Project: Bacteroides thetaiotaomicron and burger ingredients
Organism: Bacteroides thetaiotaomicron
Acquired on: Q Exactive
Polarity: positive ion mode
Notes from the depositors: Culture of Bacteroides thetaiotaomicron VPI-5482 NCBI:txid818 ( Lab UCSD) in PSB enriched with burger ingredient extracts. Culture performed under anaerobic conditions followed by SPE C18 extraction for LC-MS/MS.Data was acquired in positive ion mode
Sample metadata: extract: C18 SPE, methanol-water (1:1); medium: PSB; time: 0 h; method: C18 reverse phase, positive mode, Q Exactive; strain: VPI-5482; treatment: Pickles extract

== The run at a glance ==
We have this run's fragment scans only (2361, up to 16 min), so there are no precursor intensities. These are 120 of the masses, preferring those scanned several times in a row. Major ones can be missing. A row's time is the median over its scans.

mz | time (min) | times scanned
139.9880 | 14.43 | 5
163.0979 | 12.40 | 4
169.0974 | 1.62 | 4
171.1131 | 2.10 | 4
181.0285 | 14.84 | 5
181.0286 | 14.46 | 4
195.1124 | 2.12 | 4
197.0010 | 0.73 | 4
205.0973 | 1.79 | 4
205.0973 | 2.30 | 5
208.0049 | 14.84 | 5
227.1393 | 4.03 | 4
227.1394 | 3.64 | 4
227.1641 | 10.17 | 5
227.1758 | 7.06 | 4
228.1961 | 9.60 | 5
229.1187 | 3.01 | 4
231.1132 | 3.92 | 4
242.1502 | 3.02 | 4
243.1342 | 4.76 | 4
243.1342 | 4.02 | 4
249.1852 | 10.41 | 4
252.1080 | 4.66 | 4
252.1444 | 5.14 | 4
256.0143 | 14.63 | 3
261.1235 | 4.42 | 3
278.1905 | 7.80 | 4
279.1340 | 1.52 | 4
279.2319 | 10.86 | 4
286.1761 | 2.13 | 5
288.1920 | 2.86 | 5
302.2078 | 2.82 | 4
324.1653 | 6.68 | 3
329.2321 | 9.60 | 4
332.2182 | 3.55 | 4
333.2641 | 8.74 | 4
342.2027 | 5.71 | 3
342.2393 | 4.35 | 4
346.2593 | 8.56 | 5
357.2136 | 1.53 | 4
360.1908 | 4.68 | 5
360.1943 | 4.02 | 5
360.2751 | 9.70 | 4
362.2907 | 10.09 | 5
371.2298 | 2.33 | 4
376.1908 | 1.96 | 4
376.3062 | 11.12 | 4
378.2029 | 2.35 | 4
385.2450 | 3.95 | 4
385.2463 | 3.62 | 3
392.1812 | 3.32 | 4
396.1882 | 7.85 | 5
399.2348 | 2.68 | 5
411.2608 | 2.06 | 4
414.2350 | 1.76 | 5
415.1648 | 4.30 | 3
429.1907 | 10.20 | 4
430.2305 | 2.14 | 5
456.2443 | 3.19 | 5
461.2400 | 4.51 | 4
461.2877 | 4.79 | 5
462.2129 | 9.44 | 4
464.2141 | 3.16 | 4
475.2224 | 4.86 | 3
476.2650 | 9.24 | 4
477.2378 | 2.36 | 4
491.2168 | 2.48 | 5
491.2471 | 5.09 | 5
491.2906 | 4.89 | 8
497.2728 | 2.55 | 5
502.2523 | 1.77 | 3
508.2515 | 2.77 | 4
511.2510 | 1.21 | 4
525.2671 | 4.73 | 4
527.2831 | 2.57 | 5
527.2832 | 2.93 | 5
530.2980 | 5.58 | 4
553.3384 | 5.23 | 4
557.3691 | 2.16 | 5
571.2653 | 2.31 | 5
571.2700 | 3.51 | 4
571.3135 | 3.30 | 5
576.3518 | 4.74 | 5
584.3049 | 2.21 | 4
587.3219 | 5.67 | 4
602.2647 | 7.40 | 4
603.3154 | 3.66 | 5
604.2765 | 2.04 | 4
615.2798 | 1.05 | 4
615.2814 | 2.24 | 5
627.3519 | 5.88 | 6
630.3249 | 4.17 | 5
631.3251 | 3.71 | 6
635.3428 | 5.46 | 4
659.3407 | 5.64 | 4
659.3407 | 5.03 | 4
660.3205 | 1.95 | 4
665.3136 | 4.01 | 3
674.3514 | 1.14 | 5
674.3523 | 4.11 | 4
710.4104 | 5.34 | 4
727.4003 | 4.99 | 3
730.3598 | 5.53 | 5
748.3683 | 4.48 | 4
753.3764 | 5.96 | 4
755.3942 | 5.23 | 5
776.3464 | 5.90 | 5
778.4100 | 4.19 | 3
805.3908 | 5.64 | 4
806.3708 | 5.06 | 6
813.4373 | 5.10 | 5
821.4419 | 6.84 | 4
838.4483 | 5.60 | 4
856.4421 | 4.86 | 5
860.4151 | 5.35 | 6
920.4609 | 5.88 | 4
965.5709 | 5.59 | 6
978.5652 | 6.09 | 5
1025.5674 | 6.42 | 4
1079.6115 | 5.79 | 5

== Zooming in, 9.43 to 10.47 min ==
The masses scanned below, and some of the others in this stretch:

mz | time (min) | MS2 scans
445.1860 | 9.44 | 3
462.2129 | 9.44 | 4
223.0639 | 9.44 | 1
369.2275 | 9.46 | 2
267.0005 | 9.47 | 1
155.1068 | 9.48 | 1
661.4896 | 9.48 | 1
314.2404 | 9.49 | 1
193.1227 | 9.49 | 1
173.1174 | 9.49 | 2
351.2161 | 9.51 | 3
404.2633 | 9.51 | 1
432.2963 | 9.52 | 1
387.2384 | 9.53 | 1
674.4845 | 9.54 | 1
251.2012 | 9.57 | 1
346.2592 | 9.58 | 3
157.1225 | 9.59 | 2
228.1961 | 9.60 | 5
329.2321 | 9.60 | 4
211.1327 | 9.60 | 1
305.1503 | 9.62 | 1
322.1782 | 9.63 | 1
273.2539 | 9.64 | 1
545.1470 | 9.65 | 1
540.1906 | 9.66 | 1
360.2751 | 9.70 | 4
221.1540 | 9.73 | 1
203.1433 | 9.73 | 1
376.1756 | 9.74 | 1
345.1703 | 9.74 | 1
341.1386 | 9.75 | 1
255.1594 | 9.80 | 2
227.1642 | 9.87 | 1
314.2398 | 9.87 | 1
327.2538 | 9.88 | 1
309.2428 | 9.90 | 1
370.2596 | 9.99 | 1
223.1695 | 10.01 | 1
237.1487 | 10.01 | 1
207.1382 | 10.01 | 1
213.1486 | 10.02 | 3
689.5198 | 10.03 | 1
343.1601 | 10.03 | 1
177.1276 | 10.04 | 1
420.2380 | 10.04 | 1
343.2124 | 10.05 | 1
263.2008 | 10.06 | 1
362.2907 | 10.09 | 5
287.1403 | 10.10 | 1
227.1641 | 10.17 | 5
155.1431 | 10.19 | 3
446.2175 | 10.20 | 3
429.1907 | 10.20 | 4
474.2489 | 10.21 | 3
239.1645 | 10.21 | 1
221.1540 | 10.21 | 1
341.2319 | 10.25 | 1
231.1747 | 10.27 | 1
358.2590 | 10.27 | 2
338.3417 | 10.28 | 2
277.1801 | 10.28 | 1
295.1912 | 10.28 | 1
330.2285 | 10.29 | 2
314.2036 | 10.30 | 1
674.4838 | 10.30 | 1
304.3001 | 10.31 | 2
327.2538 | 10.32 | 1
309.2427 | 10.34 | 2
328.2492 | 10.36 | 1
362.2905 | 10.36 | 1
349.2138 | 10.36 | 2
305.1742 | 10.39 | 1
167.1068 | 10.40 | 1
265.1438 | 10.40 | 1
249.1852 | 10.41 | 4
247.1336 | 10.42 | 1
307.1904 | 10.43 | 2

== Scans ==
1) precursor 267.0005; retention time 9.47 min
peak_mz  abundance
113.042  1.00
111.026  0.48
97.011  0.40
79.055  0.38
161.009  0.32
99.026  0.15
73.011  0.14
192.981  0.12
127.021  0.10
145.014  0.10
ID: No formula scored well. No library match.

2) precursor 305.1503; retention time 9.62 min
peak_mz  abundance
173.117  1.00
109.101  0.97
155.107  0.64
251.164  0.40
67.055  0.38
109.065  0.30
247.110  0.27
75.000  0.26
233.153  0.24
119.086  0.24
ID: By mass alone: 173.117 C9H17O3+, 155.107 C9H15O2+, 119.086 C9H11+, 109.101 C8H13+, 109.065 C7H9O+, 67.055 C5H7+. Formula candidates: C16H21N2O4+ 0.10. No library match.

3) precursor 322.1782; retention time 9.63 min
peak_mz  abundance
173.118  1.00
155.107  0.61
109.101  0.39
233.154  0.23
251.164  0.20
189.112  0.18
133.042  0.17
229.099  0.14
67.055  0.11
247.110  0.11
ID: By mass alone: 173.118 C9H17O3+, 155.107 C9H15O2+, 109.101 C8H13+, 67.055 C5H7+. No formula scored well. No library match.

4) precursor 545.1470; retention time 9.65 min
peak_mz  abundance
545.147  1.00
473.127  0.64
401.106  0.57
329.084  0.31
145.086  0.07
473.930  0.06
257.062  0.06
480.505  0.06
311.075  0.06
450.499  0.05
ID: Tentatively CC(O)C(=O)OC(C)C(=O)OC(C)C(=O)OC(C)C(=O)OC(C)C(=O)OC(C)C(=O)OC(C)C(=O)O (C21H30O15, [M+Na]+). (p = 0.65).
Peak assignments:
  m/z 145.086 C7H13O3+
  m/z 257.062 C9H14NaO7+
  m/z 311.075 C12H16NaO8+
  m/z 329.084 C12H18NaO9+
  m/z 401.106 C15H22NaO11+
  m/z 473.127 C18H26NaO13+
  m/z 545.147 C21H30NaO15+ precursor
Possible structures for C21H30O15 [M+Na]+ (probability):
  CC(O)C(=O)OC(C)C(=O)OC(C)C(=O)OC(C)C(=O)OC(C)C(=O)OC(C)C(=O)OC(C)C(=O)O (65%)
  something else (35%)

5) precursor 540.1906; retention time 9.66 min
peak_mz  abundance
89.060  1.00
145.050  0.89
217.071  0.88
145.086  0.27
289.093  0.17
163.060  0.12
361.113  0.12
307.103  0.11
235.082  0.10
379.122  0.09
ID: Appears at about the same time as scan 4, and the two masses fit one molecule, C21H30O15, as [M+Na]+ there and [M+NH4]+ here. Tentatively CC(O)C(=O)OC(C)C(=O)OC(C)C(=O)OC(C)C(=O)OC(C)C(=O)OC(C)C(=O)OC(C)C(=O)O (C21H30O15, [M+NH4]+). (p = 0.67). Likely class: Carboxylic acids and derivatives.
Peak assignments:
  m/z 89.060 C4H9O2+
  m/z 145.050 C6H9O4+
  m/z 145.086 C7H13O3+
  m/z 163.060 C6H11O5+
  m/z 217.071 C9H13O6+
  m/z 235.082 C9H15O7+
  m/z 289.093 C12H17O8+
  m/z 307.103 C12H19O9+
  m/z 361.113 C15H21O10+
Possible structures for C21H30O15 [M+NH4]+ (probability):
  CC(O)C(=O)OC(C)C(=O)OC(C)C(=O)OC(C)C(=O)OC(C)C(=O)OC(C)C(=O)OC(C)C(=O)O (67%)
  something else (33%)

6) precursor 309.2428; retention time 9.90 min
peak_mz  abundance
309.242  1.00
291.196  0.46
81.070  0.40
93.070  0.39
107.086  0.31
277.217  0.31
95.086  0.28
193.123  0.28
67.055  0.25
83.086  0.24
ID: Composition C19H33O3+; not identified further. (p = 1.00). Likely class: Fatty Acyls.
Peak assignments:
  m/z 67.055 C5H7+
  m/z 81.070 C6H9+
  m/z 83.086 C6H11+
  m/z 93.070 C7H9+
  m/z 95.086 C7H11+
  m/z 107.086 C8H11+
  m/z 193.123 C12H17O2+
  m/z 277.217 C18H29O2+
  m/z 309.242 C19H33O3+ precursor

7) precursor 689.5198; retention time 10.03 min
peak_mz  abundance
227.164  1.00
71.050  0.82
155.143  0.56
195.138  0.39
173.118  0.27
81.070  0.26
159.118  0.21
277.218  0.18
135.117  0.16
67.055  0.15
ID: Best ion formula, uncertain: C38H73O10+. (p = 0.75).
Peak assignments:
  m/z 67.055 C5H7+
  m/z 71.050 C4H7O+
  m/z 81.070 C6H9+
  m/z 135.117 C10H15+
  m/z 155.143 C10H19O+
  m/z 159.118 C12H15+
  m/z 173.118 C9H17O3+
  m/z 195.138 C12H19O2+
  m/z 227.164 C13H23O3+

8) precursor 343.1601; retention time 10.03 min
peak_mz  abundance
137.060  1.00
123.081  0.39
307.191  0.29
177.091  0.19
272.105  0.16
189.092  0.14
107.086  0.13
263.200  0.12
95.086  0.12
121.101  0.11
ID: By mass alone: 123.081 C8H11O+, 121.101 C9H13+, 107.086 C8H11+, 95.086 C7H11+. Formula candidates: C13H27O10+ 0.27. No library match.

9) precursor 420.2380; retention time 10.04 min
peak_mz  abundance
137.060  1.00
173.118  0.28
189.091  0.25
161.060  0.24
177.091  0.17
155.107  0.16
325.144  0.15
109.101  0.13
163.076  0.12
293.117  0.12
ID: Likely formula C23H30O6 ([M+NH4]+, ion C23H34NO6+). (p = 0.82).
Peak assignments:
  m/z 109.101 C8H13+
  m/z 137.060 C8H9O2+
  m/z 155.107 C9H15O2+
  m/z 161.060 C10H9O2+
  m/z 163.076 C10H11O2+
  m/z 173.118 C9H17O3+
  m/z 177.091 C11H13O2+
  m/z 189.091 C12H13O2+
  m/z 325.144 C20H21O4+

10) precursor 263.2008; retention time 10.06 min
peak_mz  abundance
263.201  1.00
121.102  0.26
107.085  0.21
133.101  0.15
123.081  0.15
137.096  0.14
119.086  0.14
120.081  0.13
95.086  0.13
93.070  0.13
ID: By mass alone: 137.096 C9H13O+, 133.101 C10H13+, 123.081 C8H11O+, 121.102 C9H13+, 119.086 C9H11+, 107.085 C8H11+, 95.086 C7H11+, 93.070 C7H9+. No formula scored well. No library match.

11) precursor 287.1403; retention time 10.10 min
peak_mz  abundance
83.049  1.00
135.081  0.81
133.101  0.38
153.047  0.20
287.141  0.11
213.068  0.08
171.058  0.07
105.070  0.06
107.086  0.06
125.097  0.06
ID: Formula candidates: C14H24O4P+ 0.89. The first would be C14H23O4P as [M+H]+. Assuming C14H24O4P+: assigned ions: 213.068 C10H14O3P+, 135.081 C9H11O+, 133.101 C10H13+, 125.097 C8H13O+, 107.086 C8H11+, 105.070 C8H9+, 83.049 C5H7O+. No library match.

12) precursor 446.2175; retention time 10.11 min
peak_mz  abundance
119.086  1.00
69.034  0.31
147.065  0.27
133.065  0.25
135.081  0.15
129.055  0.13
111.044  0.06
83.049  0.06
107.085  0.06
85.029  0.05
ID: Best ion formula, uncertain: C24H32NO7+. Another ion of the same compound would help confirm this. (p = 0.86).
Peak assignments:
  m/z 69.034 C4H5O+
  m/z 83.049 C5H7O+
  m/z 85.029 C4H5O2+
  m/z 107.085 C8H11+
  m/z 111.044 C6H7O2+
  m/z 119.086 C9H11+
  m/z 129.055 C6H9O3+
  m/z 133.065 C9H9O+
  m/z 135.081 C9H11O+
  m/z 147.065 C6H11O4+

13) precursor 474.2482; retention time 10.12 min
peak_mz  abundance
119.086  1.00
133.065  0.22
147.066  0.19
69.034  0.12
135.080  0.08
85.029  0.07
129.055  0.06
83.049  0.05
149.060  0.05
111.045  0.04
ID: Formula candidates: C26H36NO7+ 0.69. Assuming C26H36NO7+: assigned ions: 149.060 C9H9O2+, 147.066 C6H11O4+, 135.080 C9H11O+, 133.065 C9H9O+, 129.055 C6H9O3+, 119.086 C9H11+, 111.045 C6H7O2+, 85.029 C4H5O2+, 83.049 C5H7O+, 69.034 C4H5O+. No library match.

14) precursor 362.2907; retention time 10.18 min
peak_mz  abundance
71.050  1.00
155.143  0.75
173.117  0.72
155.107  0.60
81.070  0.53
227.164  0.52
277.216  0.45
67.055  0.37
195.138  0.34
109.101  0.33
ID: Tentatively the lipid FA 19:1;O3 (C19H36O5, [M+NH4]+). (p = 0.64).
Peak assignments:
  m/z 67.055 C5H7+
  m/z 71.050 C4H7O+
  m/z 81.070 C6H9+
  m/z 109.101 C8H13+
  m/z 155.107 C9H15O2+
  m/z 155.143 C10H19O+
  m/z 173.117 C9H17O3+
  m/z 195.138 C12H19O2+
  m/z 277.216 C18H29O2+

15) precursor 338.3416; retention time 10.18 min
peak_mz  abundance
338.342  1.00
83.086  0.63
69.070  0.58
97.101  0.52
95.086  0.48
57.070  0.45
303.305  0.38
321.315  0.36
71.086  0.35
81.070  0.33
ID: Likely formula C22H43NO ([M+H]+, ion C22H44NO+). (p = 0.93). Likely class: Fatty Acyls.
Peak assignments:
  m/z 57.070 C4H9+
  m/z 69.070 C5H9+
  m/z 71.086 C5H11+
  m/z 81.070 C6H9+
  m/z 83.086 C6H11+
  m/z 95.086 C7H11+
  m/z 97.101 C7H13+
  m/z 303.305 C22H39+
  m/z 321.315 C22H41O+
  m/z 338.342 C22H44NO+ precursor

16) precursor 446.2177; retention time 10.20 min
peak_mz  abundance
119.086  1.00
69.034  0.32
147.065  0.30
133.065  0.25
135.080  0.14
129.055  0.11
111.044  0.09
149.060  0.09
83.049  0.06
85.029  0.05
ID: Best ion formula, uncertain: C24H32NO7+. Another ion of the same compound would help confirm this. (p = 0.90).
Peak assignments:
  m/z 69.034 C4H5O+
  m/z 83.049 C5H7O+
  m/z 85.029 C4H5O2+
  m/z 111.044 C6H7O2+
  m/z 119.086 C9H11+
  m/z 129.055 C6H9O3+
  m/z 133.065 C9H9O+
  m/z 135.080 C9H11O+
  m/z 147.065 C6H11O4+
  m/z 149.060 C9H9O2+

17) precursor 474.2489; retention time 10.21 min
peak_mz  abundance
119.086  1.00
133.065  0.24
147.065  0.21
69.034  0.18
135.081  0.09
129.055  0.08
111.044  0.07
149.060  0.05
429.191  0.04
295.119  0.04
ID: Formula candidates: C26H36NO7+ 0.86. Assuming C26H36NO7+: fragment formulas: 149.060 C9H9O2+, 147.065 C6H11O4+, 135.081 C9H11O+, 133.065 C9H9O+, 129.055 C6H9O3+, 119.086 C9H11+, 111.044 C6H7O2+, 69.034 C4H5O+. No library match.

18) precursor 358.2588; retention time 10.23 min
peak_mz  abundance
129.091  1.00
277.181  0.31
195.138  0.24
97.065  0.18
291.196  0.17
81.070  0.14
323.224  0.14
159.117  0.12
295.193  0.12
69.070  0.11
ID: Likely formula C19H32O5 ([M+NH4]+, ion C19H36NO5+). (p = 0.86).
Peak assignments:
  m/z 69.070 C5H9+
  m/z 81.070 C6H9+
  m/z 97.065 C6H9O+
  m/z 129.091 C7H13O2+
  m/z 159.117 C12H15+
  m/z 195.138 C12H19O2+
  m/z 277.181 C17H25O3+
  m/z 291.196 C18H27O3+

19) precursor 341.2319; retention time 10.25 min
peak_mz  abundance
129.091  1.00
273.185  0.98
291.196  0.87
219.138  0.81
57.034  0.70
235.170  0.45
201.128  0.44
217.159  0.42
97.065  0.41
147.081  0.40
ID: Comes out with scan 18, and together they fit one molecule, C19H32O5, as [M+NH4]+ there and [M+H]+ here. The ion is then C19H33O5+.
Peak assignments:
  m/z 57.034 C3H5O+
  m/z 97.065 C6H9O+
  m/z 129.091 C7H13O2+
  m/z 147.081 C10H11O+
  m/z 235.170 C15H23O2+
  m/z 273.185 C18H25O2+
  m/z 291.196 C18H27O3+

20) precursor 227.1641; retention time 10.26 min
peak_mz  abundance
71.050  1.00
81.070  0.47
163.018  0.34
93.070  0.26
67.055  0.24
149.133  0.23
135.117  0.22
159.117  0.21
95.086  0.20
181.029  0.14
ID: Tentatively the lipid FA 12:2;O methyl ester (C13H22O3, [M+H]+). (p = 0.58).
Peak assignments:
  m/z 67.055 C5H7+
  m/z 71.050 C4H7O+
  m/z 81.070 C6H9+
  m/z 93.070 C7H9+
  m/z 95.086 C7H11+
  m/z 135.117 C10H15+
  m/z 149.133 C11H17+
  m/z 159.117 C12H15+

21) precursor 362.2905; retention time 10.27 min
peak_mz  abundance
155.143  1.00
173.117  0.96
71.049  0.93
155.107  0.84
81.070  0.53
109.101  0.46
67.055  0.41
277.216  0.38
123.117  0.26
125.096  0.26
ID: Tentatively the lipid FA 19:1;O3 (C19H36O5, [M+NH4]+). (p = 0.65).
Peak assignments:
  m/z 67.055 C5H7+
  m/z 71.049 C4H7O+
  m/z 81.070 C6H9+
  m/z 109.101 C8H13+
  m/z 123.117 C9H15+
  m/z 125.096 C8H13O+
  m/z 155.107 C9H15O2+
  m/z 155.143 C10H19O+
  m/z 173.117 C9H17O3+
  m/z 277.216 C18H29O2+

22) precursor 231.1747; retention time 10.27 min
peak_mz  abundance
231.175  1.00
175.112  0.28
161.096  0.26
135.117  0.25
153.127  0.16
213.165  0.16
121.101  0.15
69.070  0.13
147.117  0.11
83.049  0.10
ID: Losses from the precursor: H2O to 213.165, C4H8 to 175.112, C6H6 to 153.127. By mass alone: 153.127 C10H17O+, 147.117 C11H15+, 135.117 C10H15+, 121.101 C9H13+, 83.049 C5H7O+, 69.070 C5H9+. No formula scored well. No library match.

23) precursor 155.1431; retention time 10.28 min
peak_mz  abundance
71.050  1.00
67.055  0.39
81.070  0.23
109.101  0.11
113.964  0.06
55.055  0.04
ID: Composition C10H19O+; not identified further. (p = 1.00).
Peak assignments:
  m/z 55.055 C4H7+
  m/z 67.055 C5H7+
  m/z 71.050 C4H7O+
  m/z 81.070 C6H9+
  m/z 109.101 C8H13+

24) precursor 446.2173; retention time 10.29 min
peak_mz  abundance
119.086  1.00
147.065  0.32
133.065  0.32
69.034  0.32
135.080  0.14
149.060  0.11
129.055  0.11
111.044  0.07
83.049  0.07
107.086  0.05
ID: Best ion formula, uncertain: C24H32NO7+. Another ion of the same compound would help confirm this. (p = 0.87).
Peak assignments:
  m/z 69.034 C4H5O+
  m/z 83.049 C5H7O+
  m/z 107.086 C8H11+
  m/z 111.044 C6H7O2+
  m/z 119.086 C9H11+
  m/z 129.055 C6H9O3+
  m/z 133.065 C9H9O+
  m/z 135.080 C9H11O+
  m/z 147.065 C6H11O4+
  m/z 149.060 C9H9O2+

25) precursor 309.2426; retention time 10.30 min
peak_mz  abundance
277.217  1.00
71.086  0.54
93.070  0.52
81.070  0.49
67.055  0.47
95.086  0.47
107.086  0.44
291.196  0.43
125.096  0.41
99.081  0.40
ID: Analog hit: FA 18:3;O | [M+H]+ | delta +14.0157 | +CH2. Likely C19H32O3, observed as [M+H]+. The scaffold is a hypothesis.
Peak assignments:
  m/z 67.055 C5H7+
  m/z 71.086 C5H11+
  m/z 81.070 C6H9+
  m/z 93.070 C7H9+
  m/z 95.086 C7H11+
  m/z 99.081 C6H11O+
  m/z 107.086 C8H11+
  m/z 125.096 C8H13O+
  m/z 277.217 C18H29O2+

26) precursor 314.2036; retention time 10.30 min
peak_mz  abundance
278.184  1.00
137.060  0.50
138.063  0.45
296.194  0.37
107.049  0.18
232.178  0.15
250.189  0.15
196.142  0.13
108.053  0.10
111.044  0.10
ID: Losses from the precursor: 2 H2O to 278.184, CH2O2 + H2O to 250.189. By mass alone: 111.044 C6H7O2+, 107.049 C7H7O+. No formula scored well. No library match.

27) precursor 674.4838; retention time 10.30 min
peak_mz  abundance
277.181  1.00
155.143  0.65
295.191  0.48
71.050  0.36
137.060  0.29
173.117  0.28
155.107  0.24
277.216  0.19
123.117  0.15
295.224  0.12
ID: Best ion formula, uncertain: C36H68NO10+. Another ion of the same compound would help confirm this. (p = 0.56).
Peak assignments:
  m/z 71.050 C4H7O+
  m/z 123.117 C9H15+
  m/z 137.060 C8H9O2+
  m/z 155.107 C9H15O2+
  m/z 155.143 C10H19O+
  m/z 173.117 C9H17O3+
  m/z 277.181 C17H25O3+
  m/z 277.216 C18H29O2+
  m/z 295.191 C17H27O4+

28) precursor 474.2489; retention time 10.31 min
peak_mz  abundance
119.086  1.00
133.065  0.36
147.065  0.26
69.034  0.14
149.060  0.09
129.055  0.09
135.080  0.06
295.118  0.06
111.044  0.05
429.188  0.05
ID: Formula candidates: C26H36NO7+ 0.88. Assuming C26H36NO7+: fragments: 295.118 C15H19O6+, 149.060 C9H9O2+, 147.065 C6H11O4+, 135.080 C9H11O+, 133.065 C9H9O+, 129.055 C6H9O3+, 119.086 C9H11+, 111.044 C6H7O2+, 69.034 C4H5O+. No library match.

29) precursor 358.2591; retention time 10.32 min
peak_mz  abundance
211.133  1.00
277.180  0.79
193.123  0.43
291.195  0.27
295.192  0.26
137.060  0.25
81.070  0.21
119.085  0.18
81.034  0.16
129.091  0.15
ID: Composition C19H36NO5+; not identified further. (p = 0.93).
Peak assignments:
  m/z 81.034 C5H5O+
  m/z 81.070 C6H9+
  m/z 119.085 C9H11+
  m/z 129.091 C7H13O2+
  m/z 137.060 C8H9O2+
  m/z 193.123 C12H17O2+
  m/z 211.133 C12H19O3+
  m/z 277.180 C17H25O3+
  m/z 291.195 C18H27O3+
  m/z 295.192 C17H27O4+

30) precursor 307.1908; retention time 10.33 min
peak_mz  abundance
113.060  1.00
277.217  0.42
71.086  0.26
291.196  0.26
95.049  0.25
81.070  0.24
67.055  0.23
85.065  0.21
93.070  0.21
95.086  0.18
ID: Tentatively the lipid FA 18:5;O2 (C18H26O4, [M+H]+). (p = 0.56).
Peak assignments:
  m/z 67.055 C5H7+
  m/z 71.086 C5H11+
  m/z 81.070 C6H9+
  m/z 85.065 C5H9O+
  m/z 93.070 C7H9+
  m/z 95.049 C6H7O+
  m/z 95.086 C7H11+
  m/z 113.060 C6H9O2+

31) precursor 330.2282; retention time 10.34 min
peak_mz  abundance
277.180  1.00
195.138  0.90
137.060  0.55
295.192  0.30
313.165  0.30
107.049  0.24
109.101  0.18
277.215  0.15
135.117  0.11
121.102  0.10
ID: Best ion formula, uncertain: C17H32NO5+. (p = 0.73).
Peak assignments:
  m/z 107.049 C7H7O+
  m/z 109.101 C8H13+
  m/z 121.102 C9H13+
  m/z 135.117 C10H15+
  m/z 137.060 C8H9O2+
  m/z 195.138 C12H19O2+
  m/z 277.180 C17H25O3+

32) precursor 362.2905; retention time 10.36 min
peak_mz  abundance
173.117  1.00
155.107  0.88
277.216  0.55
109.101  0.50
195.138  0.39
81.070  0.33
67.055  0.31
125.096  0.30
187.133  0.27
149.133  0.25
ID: Likely formula C19H36O5 ([M+NH4]+, ion C19H40NO5+). (p = 0.97). Likely class: Fatty Acyls.
Peak assignments:
  m/z 67.055 C5H7+
  m/z 81.070 C6H9+
  m/z 109.101 C8H13+
  m/z 125.096 C8H13O+
  m/z 149.133 C11H17+
  m/z 155.107 C9H15O2+
  m/z 173.117 C9H17O3+
  m/z 187.133 C10H19O3+
  m/z 195.138 C12H19O2+
  m/z 277.216 C18H29O2+

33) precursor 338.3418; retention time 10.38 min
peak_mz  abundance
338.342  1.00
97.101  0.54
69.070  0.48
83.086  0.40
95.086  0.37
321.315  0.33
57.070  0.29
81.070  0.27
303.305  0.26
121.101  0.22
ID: Likely formula C22H43NO ([M+H]+, ion C22H44NO+). (p = 0.93).
Peak assignments:
  m/z 57.070 C4H9+
  m/z 69.070 C5H9+
  m/z 81.070 C6H9+
  m/z 83.086 C6H11+
  m/z 95.086 C7H11+
  m/z 97.101 C7H13+
  m/z 121.101 C9H13+
  m/z 303.305 C22H39+
  m/z 321.315 C22H41O+
  m/z 338.342 C22H44NO+ precursor

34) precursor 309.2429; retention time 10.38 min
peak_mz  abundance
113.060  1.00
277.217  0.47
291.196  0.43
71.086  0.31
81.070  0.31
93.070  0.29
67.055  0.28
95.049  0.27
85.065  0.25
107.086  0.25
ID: Appears at about the same time as scan 32, and together they fit one molecule, C19H36O5, as [M+NH4]+ there and [M+H-2H2O]+ here. So this ion is probably C19H33O3+.
Peak assignments:
  m/z 67.055 C5H7+
  m/z 71.086 C5H11+
  m/z 81.070 C6H9+
  m/z 85.065 C5H9O+
  m/z 93.070 C7H9+
  m/z 95.049 C6H7O+
  m/z 107.086 C8H11+
  m/z 113.060 C6H9O2+
  m/z 277.217 C18H29O2+

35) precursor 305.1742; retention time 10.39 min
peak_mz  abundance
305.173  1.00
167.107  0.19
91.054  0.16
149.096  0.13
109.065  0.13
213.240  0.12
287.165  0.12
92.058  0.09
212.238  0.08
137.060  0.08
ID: Best ion formula, uncertain: C18H25O4+. (p = 0.75).
Peak assignments:
  m/z 91.054 C7H7+
  m/z 109.065 C7H9O+
  m/z 137.060 C8H9O2+
  m/z 149.096 C10H13O+
  m/z 167.107 C10H15O2+
  m/z 287.165 C18H23O3+
  m/z 305.173 C18H25O4+ precursor

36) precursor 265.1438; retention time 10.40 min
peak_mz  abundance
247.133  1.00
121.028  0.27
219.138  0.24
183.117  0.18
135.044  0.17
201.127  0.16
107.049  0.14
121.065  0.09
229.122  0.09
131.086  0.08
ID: Likely formula C15H20O4 ([M+H]+, ion C15H21O4+). (p = 0.82).
Peak assignments:
  m/z 107.049 C7H7O+
  m/z 121.028 C7H5O2+
  m/z 121.065 C8H9O+
  m/z 131.086 C10H11+
  m/z 135.044 C8H7O2+
  m/z 183.117 C14H15+
  m/z 201.127 C14H17O+
  m/z 219.138 C14H19O2+
  m/z 229.122 C15H17O2+
  m/z 247.133 C15H19O3+

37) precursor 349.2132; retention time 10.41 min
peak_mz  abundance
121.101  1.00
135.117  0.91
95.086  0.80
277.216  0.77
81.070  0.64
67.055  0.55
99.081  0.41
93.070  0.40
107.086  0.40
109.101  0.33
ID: Formula candidates: C19H29N2O4+ 0.59; C17H34O5P+ 0.12; C22H30NaO2+ 0.10. The first would be C19H28N2O4 as [M+H]+. Assuming C19H29N2O4+: fragment formulas: 277.216 C18H29O2+, 135.117 C10H15+, 121.101 C9H13+, 109.101 C8H13+, 107.086 C8H11+, 99.081 C6H11O+, 95.086 C7H11+, 93.070 C7H9+, 81.070 C6H9+, 67.055 C5H7+. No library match.

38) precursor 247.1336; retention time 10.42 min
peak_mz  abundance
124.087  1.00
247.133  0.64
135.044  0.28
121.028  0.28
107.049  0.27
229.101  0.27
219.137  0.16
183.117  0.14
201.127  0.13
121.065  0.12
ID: Comes out with scan 36, and the two masses fit one molecule, C15H20O4, as [M+H]+ there and [M+H-H2O]+ here. So this ion is probably C15H19O3+.

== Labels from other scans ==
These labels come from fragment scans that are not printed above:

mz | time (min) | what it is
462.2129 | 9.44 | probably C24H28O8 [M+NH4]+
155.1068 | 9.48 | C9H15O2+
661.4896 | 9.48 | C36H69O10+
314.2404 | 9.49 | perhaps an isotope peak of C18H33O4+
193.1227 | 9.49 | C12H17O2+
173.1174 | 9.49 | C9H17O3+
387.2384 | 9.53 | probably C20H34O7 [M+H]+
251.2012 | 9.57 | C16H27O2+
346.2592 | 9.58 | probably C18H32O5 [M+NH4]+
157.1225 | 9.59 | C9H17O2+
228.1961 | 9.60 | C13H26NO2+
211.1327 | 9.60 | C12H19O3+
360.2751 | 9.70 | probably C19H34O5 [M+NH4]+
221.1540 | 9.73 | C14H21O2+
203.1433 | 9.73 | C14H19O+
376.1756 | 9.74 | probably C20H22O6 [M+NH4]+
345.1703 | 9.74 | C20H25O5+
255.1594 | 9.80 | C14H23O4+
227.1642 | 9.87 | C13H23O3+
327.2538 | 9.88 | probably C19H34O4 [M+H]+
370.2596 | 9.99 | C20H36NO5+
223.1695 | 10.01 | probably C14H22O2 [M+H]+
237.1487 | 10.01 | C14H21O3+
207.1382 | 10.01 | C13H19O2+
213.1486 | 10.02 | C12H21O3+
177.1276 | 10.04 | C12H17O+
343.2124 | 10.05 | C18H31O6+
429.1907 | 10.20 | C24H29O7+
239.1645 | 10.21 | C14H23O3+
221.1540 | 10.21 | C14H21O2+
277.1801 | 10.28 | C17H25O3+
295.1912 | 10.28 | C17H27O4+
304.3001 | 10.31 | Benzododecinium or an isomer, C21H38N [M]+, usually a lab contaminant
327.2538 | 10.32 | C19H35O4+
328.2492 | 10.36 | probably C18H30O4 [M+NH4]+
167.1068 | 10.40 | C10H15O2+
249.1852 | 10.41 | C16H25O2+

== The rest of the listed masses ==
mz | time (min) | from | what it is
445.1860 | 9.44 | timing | probably [M+H]+ of the molecule that gives 462.2129 (C24H28O8)
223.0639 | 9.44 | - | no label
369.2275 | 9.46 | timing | probably [M+H-H2O]+ of the molecule that gives 387.2384 (C20H34O7)
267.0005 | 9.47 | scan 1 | no label
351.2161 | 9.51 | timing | probably [M+H-2H2O]+ of the molecule that gives 387.2384 (C20H34O7)
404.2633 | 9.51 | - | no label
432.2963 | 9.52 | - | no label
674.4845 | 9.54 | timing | probably [2M+NH4]+ of the molecule that gives 346.2592 (C18H32O5)
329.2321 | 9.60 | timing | probably [M+H]+ of the molecule that gives 346.2592 (C18H32O5)
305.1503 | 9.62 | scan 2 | no label
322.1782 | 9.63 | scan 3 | no label
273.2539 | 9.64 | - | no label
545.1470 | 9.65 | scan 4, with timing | probably [M+Na]+ of the molecule that gives 540.1906 (C21H30O15)
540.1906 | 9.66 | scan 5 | tentatively CC(O)C(=O)OC(C)C(=O)OC(C)C(=O)OC(C)C(=O)OC(C)C(=O)OC(C)C(=O)OC(C)C(=O)O, C21H30O15 [M+NH4]+
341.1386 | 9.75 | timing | probably [M+H-H2O]+ of the molecule that gives 376.1756 (C20H22O6)
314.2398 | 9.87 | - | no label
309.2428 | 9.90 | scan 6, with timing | probably [M+H-H2O]+ of the molecule that gives 327.2538 (C19H34O4)
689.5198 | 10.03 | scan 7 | tentatively C38H73O10+
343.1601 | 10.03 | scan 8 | no label
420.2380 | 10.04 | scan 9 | probably C23H30O6 [M+NH4]+
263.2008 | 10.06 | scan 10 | no label
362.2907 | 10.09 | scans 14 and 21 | tentatively FA 19:1;O3, C19H36O5 [M+NH4]+
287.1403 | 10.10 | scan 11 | no label
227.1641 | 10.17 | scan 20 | tentatively FA 12:2;O methyl ester, C13H22O3 [M+H]+
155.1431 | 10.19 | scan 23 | C10H19O+
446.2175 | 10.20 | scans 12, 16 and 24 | tentatively C24H32NO7+
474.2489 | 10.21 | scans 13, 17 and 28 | no label
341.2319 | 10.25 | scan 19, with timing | probably [M+H]+ of the molecule that gives 358.2590 (C19H32O5)
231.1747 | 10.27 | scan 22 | no label
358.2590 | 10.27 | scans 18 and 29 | probably C19H32O5 [M+NH4]+
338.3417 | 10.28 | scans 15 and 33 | probably C22H43NO [M+H]+
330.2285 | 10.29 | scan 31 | tentatively C17H32NO5+
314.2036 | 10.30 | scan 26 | no label
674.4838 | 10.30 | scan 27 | tentatively C36H68NO10+
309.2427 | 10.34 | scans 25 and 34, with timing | probably [M+H-2H2O]+ of the molecule that gives 362.2905 (C19H36O5)
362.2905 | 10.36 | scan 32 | probably C19H36O5 [M+NH4]+
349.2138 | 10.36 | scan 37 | no label
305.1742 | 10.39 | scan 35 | tentatively C18H25O4+
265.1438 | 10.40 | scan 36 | probably C15H20O4 [M+H]+
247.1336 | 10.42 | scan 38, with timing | probably [M+H-H2O]+ of the molecule that gives 265.1438 (C15H20O4)
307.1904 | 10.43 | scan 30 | tentatively FA 18:5;O2, C18H26O4 [M+H]+

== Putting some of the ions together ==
- At 9.44 min, 2 masses probably come from one molecule, C24H28O8: 462.2129 [M+NH4]+ and 445.1860 [M+H]+.
- At 9.53 min, 3 masses probably come from one molecule, C20H34O7: 387.2384 [M+H]+, 369.2275 [M+H-H2O]+ and 351.2161 [M+H-2H2O]+.
- At 9.58 min, 3 masses probably come from one molecule, C18H32O5: 346.2592 [M+NH4]+, 329.2321 [M+H]+ and 674.4845 [2M+NH4]+.
- At 9.66 min, 2 masses probably come from one molecule, tentatively CC(O)C(=O)OC(C)C(=O)OC(C)C(=O)OC(C)C(=O)OC(C)C(=O)OC(C)C(=O)OC(C)C(=O)O (C21H30O15): 540.1906 [M+NH4]+ and 545.1470 [M+Na]+.
- At 9.74 min, 2 masses probably come from one molecule, C20H22O6: 376.1756 [M+NH4]+ and 341.1386 [M+H-H2O]+.
- At 9.88 min, 2 masses probably come from one molecule, C19H34O4: 327.2538 [M+H]+ and 309.2428 [M+H-H2O]+.
- At 10.27 min, 2 masses probably come from one molecule, C19H32O5: 358.2590 [M+NH4]+ and 341.2319 [M+H]+.
- At 10.36 min, 2 masses probably come from one molecule, C19H36O5: 362.2905 [M+NH4]+ and 309.2427 [M+H-2H2O]+.
- At 10.40 min, 2 masses probably come from one molecule, C15H20O4: 265.1438 [M+H]+ and 247.1336 [M+H-H2O]+.